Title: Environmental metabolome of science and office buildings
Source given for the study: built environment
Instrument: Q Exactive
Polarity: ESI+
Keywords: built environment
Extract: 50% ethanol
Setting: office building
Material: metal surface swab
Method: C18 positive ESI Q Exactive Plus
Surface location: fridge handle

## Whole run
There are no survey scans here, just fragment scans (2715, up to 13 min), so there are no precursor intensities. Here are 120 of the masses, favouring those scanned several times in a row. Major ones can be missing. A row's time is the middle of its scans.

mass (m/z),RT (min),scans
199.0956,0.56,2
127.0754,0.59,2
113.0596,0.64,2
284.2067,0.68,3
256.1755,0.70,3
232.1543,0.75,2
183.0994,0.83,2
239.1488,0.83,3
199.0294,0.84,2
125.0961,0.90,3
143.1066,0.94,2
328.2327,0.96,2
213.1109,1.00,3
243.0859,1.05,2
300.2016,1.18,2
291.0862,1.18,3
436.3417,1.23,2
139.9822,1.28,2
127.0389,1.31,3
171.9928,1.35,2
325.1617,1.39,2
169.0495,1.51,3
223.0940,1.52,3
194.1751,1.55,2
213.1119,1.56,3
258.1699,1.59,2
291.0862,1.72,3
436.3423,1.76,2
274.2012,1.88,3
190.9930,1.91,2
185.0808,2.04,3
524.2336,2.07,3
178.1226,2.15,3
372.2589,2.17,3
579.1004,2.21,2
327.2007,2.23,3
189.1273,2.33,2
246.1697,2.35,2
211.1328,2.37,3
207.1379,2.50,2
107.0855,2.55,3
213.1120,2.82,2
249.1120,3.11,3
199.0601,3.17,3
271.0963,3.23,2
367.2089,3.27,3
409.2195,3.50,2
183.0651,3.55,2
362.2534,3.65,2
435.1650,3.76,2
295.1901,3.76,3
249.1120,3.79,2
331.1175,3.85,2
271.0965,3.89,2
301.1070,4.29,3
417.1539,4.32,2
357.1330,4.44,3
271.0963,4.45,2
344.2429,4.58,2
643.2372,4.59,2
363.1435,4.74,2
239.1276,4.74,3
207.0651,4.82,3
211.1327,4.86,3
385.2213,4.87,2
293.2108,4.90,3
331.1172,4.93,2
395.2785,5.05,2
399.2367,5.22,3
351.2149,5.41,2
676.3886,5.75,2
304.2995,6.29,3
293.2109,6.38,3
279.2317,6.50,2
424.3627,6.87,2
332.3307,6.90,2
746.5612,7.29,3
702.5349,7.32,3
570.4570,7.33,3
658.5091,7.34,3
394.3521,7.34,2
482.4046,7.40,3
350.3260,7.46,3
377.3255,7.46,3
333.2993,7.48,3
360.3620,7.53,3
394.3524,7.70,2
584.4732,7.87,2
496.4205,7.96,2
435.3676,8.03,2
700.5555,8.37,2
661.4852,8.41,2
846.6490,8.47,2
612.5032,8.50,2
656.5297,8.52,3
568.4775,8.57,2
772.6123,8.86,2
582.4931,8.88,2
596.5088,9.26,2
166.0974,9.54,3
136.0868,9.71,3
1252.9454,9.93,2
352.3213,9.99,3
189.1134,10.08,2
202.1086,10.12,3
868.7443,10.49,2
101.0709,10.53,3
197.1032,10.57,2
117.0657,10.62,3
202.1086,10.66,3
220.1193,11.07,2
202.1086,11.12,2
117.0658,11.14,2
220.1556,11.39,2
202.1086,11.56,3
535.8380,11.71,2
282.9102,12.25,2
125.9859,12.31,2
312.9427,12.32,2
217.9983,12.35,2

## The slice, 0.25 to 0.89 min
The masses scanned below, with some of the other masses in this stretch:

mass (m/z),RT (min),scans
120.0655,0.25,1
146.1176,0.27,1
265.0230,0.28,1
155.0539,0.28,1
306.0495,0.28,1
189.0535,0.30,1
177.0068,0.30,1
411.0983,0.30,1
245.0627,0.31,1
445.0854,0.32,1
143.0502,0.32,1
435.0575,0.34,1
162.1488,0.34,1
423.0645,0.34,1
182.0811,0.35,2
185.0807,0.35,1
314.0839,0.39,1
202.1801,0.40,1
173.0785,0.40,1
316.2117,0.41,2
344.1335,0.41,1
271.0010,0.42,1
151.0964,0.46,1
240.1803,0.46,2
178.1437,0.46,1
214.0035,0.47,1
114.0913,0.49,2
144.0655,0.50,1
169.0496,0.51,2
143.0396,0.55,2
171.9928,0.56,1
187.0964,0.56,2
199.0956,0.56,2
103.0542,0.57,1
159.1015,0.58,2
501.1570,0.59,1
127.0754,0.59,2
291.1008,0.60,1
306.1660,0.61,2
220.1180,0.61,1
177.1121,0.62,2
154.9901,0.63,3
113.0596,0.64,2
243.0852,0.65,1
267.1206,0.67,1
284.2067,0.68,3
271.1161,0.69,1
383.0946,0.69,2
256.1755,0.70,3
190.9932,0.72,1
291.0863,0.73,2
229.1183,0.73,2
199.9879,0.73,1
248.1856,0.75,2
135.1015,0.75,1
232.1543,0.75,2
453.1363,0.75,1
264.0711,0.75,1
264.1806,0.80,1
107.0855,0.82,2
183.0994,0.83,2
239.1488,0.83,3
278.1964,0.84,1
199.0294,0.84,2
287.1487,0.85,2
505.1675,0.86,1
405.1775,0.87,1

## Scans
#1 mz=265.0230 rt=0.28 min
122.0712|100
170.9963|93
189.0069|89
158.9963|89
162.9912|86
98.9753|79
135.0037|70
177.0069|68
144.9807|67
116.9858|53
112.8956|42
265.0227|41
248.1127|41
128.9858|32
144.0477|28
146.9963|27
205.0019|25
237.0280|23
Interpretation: Probably not a sample metabolite as such: calcium adduct ion, CaC7H13O8+.

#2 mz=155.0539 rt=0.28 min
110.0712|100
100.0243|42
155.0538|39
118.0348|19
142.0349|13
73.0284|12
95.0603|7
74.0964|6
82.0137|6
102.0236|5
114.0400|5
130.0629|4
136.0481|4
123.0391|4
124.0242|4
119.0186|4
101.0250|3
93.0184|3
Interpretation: C3H8N4NaO2+; most likely C3H8N4O2 as [M+Na]+. No structure assigned. Much of the strong signal is not assigned to this ion.

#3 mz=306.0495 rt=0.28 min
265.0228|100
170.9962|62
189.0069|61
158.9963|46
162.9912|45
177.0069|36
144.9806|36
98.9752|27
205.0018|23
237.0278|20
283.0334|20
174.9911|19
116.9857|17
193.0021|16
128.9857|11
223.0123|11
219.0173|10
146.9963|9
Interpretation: Likely metal adduct ion.

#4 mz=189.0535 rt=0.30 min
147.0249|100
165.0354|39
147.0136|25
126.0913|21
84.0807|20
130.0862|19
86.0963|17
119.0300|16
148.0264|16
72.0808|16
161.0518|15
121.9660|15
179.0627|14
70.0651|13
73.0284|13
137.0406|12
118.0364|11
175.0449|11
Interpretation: By mass alone: 126.0913 C7H12NO+, 84.0807 C5H10N+, 73.0284 C3H5O2+, 72.0808 C4H10N+, 70.0651 C4H8N+. No confident formula. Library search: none.

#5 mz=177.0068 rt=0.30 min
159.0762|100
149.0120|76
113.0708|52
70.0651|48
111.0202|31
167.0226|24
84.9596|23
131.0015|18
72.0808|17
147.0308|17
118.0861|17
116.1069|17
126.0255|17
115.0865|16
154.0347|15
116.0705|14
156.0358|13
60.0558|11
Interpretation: Likely metal adduct ion.

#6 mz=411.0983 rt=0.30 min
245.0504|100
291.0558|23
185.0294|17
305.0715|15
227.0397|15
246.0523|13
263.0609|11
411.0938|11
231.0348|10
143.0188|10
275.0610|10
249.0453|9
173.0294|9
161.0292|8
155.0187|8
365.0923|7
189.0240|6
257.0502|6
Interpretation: Precursor loses C6H12O6 to 231.0348. Tentative formulas, best first: C19H20N2NaO5S+, score 0.10; C15H24ClN2O7S+, score 0.08. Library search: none.

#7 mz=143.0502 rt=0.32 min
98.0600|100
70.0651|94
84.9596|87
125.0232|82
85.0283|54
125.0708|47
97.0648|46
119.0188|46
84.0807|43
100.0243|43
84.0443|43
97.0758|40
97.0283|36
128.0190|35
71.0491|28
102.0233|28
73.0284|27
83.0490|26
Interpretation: By mass alone: 97.0758 C5H9N2+, 70.0651 C4H8N+. No confident formula. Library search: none.

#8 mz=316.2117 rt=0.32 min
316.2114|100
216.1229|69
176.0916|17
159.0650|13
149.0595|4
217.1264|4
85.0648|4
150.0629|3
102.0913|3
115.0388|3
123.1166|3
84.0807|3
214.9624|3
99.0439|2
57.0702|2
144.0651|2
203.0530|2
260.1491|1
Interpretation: Tentatively COC(=O)CCC(=O)OCCN1C(C)(C)CC(O)CC1(C)C (C16H29NO5, [M+H]+).
Fragment ions:
- 316.2114 = C16H30NO5+ precursor
- 216.1229 = C10H18NO4+
- 176.0916 = C7H14NO4+
- 159.0650 = C7H11O4+
- 149.0595 = C9H9O2+
- 123.1166 = C9H15+
- 115.0388 = C5H7O3+
- 102.0913 = C5H12NO+
- 85.0648 = C5H9O+
Candidates for C16H29NO5 [M+H]+, with the chance of each:
- COC(=O)CCC(=O)OCCN1C(C)(C)CC(O)CC1(C)C 64%
- C=C(CC(=O)OC)OOCCN1C(C)(C)CC(O)CC1(C)C 6%
- COC(=O)CCC(=O)OCCN1C(C)(C)CCC(O)C1(C)C 3%
- something else 27%

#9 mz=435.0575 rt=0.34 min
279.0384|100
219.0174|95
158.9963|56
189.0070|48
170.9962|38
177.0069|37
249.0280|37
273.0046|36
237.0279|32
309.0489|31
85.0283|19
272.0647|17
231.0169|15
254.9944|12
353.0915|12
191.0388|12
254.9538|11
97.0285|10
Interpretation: Likely metal adduct ion.

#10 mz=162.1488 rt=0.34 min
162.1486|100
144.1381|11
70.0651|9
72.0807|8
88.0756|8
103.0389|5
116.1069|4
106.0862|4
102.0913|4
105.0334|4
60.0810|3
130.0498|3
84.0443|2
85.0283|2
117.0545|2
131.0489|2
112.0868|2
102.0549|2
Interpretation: C8H20NO2+; most likely C8H19NO2 as [M+H]+. No structure assigned. Likely class: Organonitrogen compounds.
Fragment ions:
- 162.1486 = C8H20NO2+ precursor
- 144.1381 = C8H18NO+
- 116.1069 = C6H14NO+
- 106.0862 = C4H12NO2+
- 102.0913 = C5H12NO+
- 88.0756 = C4H10NO+
- 72.0807 = C4H10N+
- 70.0651 = C4H8N+
- 60.0810 = C3H10N+
Candidates for C8H19NO2 [M+H]+, with the chance of each:
- 2-[butyl(2-hydroxyethyl)amino]ethanol, CCCCN(CCO)CCO 43%
- something else 57%

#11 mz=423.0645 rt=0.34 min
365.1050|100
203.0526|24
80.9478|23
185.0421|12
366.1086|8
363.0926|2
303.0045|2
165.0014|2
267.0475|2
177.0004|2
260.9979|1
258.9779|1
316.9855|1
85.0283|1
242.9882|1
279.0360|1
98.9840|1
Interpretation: Likely metal adduct ion.

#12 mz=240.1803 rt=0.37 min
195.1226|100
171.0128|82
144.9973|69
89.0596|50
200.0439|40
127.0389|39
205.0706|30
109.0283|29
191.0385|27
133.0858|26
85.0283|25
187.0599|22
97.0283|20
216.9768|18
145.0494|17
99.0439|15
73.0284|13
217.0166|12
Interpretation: C10H26NO5+; most likely C10H22O5 as [M+NH4]+. No structure assigned.

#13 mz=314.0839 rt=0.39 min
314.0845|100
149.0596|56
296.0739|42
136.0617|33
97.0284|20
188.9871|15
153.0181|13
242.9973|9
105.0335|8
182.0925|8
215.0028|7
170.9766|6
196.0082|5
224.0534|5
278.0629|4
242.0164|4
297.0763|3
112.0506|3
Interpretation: Precursor loses H2O to 296.0739. By mass alone: 97.0284 C5H5O2+. No confident formula. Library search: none.

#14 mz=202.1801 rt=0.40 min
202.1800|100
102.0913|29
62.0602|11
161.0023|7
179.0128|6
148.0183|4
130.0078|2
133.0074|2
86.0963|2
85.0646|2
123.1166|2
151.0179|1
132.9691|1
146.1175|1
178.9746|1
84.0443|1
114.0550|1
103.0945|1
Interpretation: Tentatively 4-Hydroxy-1-(2-hydroxyethyl)-2,2,6,6-tetramethylpiperidine, CC1(C)CC(O)CC(C)(C)N1CCO or a related isomer (C11H23NO2, [M+H]+).
Fragment ions:
- 202.1800 = C11H24NO2+ precursor
- 146.1175 = C7H16NO2+
- 123.1166 = C9H15+
- 102.0913 = C5H12NO+
- 86.0963 = C5H12N+
- 85.0646 = C5H9O+
- 84.0443 = C4H6NO+
- 62.0602 = C2H8NO+
Candidates for C11H23NO2 [M+H]+, with the chance of each:
- 4-Hydroxy-1-(2-hydroxyethyl)-2,2,6,6-tetramethylpiperidine, CC1(C)CC(O)CC(C)(C)N1CCO 37%
- 1-hydroxy-2,2,6-trimethyl-6-propylpiperidin-4-ol, CCCC1(C)CC(O)CC(C)(C)N1O 6%
- 1-(2-hydroxyethyl)-2,2,5,5-tetramethylpiperidin-4-ol, CC1(C)CN(CCO)C(C)(C)CC1O 5%
- something else 52%

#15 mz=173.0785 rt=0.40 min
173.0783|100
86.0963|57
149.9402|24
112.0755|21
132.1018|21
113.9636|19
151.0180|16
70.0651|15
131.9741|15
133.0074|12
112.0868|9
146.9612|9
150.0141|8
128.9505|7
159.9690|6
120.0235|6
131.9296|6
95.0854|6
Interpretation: By mass alone: 112.0868 C5H10N3+, 70.0651 C4H8N+. No confident formula. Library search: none.

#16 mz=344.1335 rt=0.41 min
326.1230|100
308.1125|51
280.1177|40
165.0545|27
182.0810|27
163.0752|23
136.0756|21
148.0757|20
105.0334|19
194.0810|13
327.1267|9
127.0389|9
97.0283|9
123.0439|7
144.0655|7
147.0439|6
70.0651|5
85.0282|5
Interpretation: C15H22NO8+; most likely C15H21NO8 as [M+H]+. No structure assigned. Likely class: Carboxylic acids and derivatives.
Fragment ions:
- 326.1230 = C15H20NO7+
- 308.1125 = C15H18NO6+
- 280.1177 = C14H18NO5+
- 194.0810 = C10H12NO3+
- 182.0810 = C9H12NO3+
- 165.0545 = C9H9O3+
- 163.0752 = C10H11O2+
- 148.0757 = C9H10NO+
- 147.0439 = C9H7O2+
- 144.0655 = C6H10NO3+
- 136.0756 = C8H10NO+
- 127.0389 = C6H7O3+
- 123.0439 = C7H7O2+
- 105.0334 = C7H5O+
- 97.0283 = C5H5O2+
- 85.0282 = C4H5O2+
- 70.0651 = C4H8N+
Candidates for C15H21NO8 [M+H]+, with the chance of each:
- N-(1-deoxy-fructopyranos-1-yl)-tyrosine betaine, O=C(O)C(Cc1ccc(O)cc1)NCC1(O)OCC(O)C(O)C1O 18%
- N-Fructosyl tyrosine, O=C(O)C(Cc1ccc(O)cc1)NCC1(O)OC(CO)C(O)C1O 17%
- O=C(O)C(Cc1ccc(O)cc1)NCC(=O)C(O)C(O)C(O)CO 3%
- something else 62%

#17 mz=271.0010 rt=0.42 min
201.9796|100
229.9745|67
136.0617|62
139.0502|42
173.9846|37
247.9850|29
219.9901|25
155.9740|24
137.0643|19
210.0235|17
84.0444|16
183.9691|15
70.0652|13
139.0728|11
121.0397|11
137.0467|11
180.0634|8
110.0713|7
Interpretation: By mass alone: 70.0652 C4H8N+. No confident formula. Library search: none.

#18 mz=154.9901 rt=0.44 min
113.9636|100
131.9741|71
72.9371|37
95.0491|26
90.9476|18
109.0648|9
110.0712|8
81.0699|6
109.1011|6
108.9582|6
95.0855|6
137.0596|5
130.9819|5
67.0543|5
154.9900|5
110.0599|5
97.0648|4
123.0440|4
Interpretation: Probably not a sample metabolite as such: iron adduct ion, FeC4H7N2O+.

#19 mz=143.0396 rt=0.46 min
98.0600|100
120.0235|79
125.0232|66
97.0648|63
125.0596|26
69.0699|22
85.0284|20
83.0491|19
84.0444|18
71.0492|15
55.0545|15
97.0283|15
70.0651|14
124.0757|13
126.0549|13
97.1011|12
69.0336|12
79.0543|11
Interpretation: By mass alone: 98.0600 C5H8NO+, 97.0648 C6H9O+, 84.0444 C4H6NO+, 83.0491 C5H7O+, 79.0543 C6H7+, 71.0492 C4H7O+, 70.0651 C4H8N+, 69.0699 C5H9+, 69.0336 C4H5O+. No confident formula. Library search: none.

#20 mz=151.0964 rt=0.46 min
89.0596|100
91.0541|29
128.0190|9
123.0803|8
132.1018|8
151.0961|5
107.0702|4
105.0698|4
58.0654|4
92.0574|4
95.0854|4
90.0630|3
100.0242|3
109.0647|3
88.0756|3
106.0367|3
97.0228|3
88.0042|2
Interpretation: Tentatively Triethylene glycol, OCCOCCOCCO (C6H14O4, [M+H]+).
Fragment ions:
- 151.0961 = C6H15O4+ precursor
- 107.0702 = C4H11O3+
- 89.0596 = C4H9O2+
Candidates for C6H14O4 [M+H]+, with the chance of each:
- Triethylene glycol, OCCOCCOCCO 52%
- something else 48%

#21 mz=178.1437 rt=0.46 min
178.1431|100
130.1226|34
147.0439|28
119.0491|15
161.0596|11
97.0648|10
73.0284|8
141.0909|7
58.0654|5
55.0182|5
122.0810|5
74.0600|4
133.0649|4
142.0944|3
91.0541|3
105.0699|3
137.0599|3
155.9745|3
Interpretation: Best ion formula, uncertain: C8H20NO3+.
Fragment ions:
- 178.1431 = C8H20NO3+ precursor
- 130.1226 = C7H16NO+
- 122.0810 = C4H12NO3+
- 97.0648 = C6H9O+
- 91.0541 = C7H7+
- 74.0600 = C3H8NO+
- 73.0284 = C3H5O2+
- 58.0654 = C3H8N+
- 55.0182 = C3H3O+
Candidates for C8H19NO3 [M+H]+, with the chance of each:
- N,N-bis(2-hydroxyethyl)butan-1-amine oxide, CCCC[N+]([O-])(CCO)CCO (in silico) 11%
- something else 89%

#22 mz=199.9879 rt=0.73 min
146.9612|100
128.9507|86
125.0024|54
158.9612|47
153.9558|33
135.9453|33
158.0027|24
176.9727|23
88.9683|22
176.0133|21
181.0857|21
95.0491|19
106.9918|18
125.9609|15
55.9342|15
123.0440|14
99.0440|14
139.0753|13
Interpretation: Probably not a sample metabolite as such: iron adduct ion, FeC5H8N2O3+.

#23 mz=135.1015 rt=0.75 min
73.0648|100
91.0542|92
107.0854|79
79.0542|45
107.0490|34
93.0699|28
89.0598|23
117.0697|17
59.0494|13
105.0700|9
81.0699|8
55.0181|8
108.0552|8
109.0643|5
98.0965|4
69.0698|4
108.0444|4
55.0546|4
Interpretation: C6H15O3+; most likely C6H14O3 as [M+H]+. No structure assigned.

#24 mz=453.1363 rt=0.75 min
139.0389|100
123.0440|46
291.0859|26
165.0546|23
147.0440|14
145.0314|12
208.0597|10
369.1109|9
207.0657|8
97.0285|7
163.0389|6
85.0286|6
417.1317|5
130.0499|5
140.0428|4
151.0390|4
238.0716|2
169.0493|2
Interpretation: By mass alone: 139.0389 C7H7O3+, 123.0440 C7H7O2+, 97.0285 C5H5O2+, 85.0286 C4H5O2+. No confident formula. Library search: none.

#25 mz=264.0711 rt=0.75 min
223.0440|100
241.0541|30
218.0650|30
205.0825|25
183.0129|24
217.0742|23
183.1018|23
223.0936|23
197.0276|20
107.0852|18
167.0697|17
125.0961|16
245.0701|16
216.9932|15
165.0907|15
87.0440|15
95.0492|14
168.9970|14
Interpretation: Ion formula C9H14NO8+; adduct and structure open. A better scan would help confirm this.
Fragment ions:
- 223.0440 = C7H11O8+
- 218.0650 = C8H12NO6+
- 183.0129 = C4H7O8+
- 95.0492 = C6H7O+
- 87.0440 = C4H7O2+

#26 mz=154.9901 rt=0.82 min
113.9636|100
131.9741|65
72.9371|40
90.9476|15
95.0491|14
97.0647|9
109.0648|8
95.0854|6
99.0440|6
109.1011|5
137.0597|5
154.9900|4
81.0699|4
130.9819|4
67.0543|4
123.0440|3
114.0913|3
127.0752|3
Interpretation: Likely inorganic or metal-containing ion.

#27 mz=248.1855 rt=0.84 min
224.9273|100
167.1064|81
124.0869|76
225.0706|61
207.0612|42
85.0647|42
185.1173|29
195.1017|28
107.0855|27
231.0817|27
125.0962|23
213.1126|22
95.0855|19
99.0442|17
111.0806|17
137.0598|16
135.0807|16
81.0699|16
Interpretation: Best ion formula, uncertain: C12H26NO4+.

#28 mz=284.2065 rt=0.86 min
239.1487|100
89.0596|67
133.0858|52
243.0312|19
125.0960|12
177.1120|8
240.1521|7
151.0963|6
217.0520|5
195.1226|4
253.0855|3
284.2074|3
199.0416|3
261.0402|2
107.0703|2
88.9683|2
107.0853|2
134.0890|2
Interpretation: C12H30NO6+; most likely C12H26O6 as [M+NH4]+. No structure assigned.
Fragment ions:
- 284.2074 = C12H30NO6+ precursor
- 239.1487 = C10H23O6+
- 151.0963 = C6H15O4+
- 133.0858 = C6H13O3+
- 125.0960 = C8H13O+
- 89.0596 = C4H9O2+
Candidates for C12H26O6 [M+NH4]+, with the chance of each:
- 3,6,9,12,15-Pentaoxaheptadecan-1-ol, CCOCCOCCOCCOCCOCCO 30%
- something else 70%

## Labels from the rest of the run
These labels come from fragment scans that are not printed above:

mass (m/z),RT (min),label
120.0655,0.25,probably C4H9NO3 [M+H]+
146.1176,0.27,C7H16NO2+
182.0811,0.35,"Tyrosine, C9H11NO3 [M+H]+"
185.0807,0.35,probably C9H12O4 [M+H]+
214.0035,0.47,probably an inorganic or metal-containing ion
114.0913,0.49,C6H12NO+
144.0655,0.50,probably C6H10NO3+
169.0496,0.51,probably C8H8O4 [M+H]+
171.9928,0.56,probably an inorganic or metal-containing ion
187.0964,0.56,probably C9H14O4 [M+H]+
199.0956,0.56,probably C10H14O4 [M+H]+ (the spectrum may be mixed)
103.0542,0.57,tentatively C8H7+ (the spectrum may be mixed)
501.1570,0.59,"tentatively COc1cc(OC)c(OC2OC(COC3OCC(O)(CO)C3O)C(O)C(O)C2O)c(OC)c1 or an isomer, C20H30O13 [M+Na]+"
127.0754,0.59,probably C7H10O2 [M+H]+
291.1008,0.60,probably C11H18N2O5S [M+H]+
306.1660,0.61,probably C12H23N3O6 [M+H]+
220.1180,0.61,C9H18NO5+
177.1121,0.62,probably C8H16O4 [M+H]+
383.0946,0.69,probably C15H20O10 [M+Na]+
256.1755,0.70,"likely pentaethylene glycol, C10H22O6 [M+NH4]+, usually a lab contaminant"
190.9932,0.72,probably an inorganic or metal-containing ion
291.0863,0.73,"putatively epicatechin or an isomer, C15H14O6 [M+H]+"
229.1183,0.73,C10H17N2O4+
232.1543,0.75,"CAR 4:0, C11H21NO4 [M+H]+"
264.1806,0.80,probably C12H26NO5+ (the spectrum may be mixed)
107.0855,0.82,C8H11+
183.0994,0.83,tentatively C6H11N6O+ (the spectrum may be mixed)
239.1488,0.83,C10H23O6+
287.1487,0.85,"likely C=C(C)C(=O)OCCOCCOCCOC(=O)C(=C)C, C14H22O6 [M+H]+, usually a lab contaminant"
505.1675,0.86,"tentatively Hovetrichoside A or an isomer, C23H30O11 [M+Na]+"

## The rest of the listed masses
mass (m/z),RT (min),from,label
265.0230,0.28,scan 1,probably a calcium adduct ion
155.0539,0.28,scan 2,probably C3H8N4O2 [M+Na]+ (the spectrum may be mixed)
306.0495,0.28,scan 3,probably a metal adduct ion
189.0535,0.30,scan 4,unknown
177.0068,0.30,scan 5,probably a metal adduct ion
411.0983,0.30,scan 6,unknown
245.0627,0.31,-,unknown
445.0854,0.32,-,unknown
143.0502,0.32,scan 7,unknown
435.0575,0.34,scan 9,probably a metal adduct ion
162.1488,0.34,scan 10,probably C8H19NO2 [M+H]+
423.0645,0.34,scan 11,probably a metal adduct ion
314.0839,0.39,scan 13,unknown
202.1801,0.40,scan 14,"tentatively 4-Hydroxy-1-(2-hydroxyethyl)-2,2,6,6-tetramethylpiperidine or an isomer, C11H23NO2 [M+H]+, usually a lab contaminant"
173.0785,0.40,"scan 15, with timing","probably [M+Na]+ of the molecule that gives 151.0964 (tentatively Triethylene glycol), usually a lab contaminant"
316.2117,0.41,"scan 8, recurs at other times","tentatively COC(=O)CCC(=O)OCCN1C(C)(C)CC(O)CC1(C)C, C16H29NO5 [M+H]+, usually a lab contaminant (perhaps background, or a peak's tail)"
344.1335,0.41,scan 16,probably C15H21NO8 [M+H]+
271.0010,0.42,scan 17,unknown
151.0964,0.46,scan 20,"tentatively Triethylene glycol, C6H14O4 [M+H]+, usually a lab contaminant"
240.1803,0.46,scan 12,probably C10H22O5 [M+NH4]+
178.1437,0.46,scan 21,tentatively C8H20NO3+
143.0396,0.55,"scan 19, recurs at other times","unknown (perhaps background, or a peak's tail)"
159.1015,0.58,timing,probably [M+H-H2O]+ of the molecule that gives 177.1121 (C8H16O4)
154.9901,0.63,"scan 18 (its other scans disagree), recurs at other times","probably an iron adduct ion (perhaps background, or a peak's tail)"
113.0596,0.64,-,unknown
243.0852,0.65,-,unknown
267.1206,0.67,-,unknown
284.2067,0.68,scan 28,probably C12H26O6 [M+NH4]+
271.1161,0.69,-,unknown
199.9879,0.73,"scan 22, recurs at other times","probably an iron adduct ion (perhaps background, or a peak's tail)"
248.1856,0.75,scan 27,tentatively C12H26NO4+
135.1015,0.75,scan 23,probably C6H14O3 [M+H]+
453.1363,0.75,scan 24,unknown
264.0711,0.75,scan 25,probably C9H14NO8+
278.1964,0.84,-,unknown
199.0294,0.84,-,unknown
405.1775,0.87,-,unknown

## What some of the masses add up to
- At 0.46 min, 2 masses probably come from one molecule, tentatively Triethylene glycol (C6H14O4), usually a lab contaminant: 151.0964 [M+H]+ and 173.0785 [M+Na]+.
- At 0.62 min, 2 masses probably come from one molecule, C8H16O4: 177.1121 [M+H]+ and 159.1015 [M+H-H2O]+.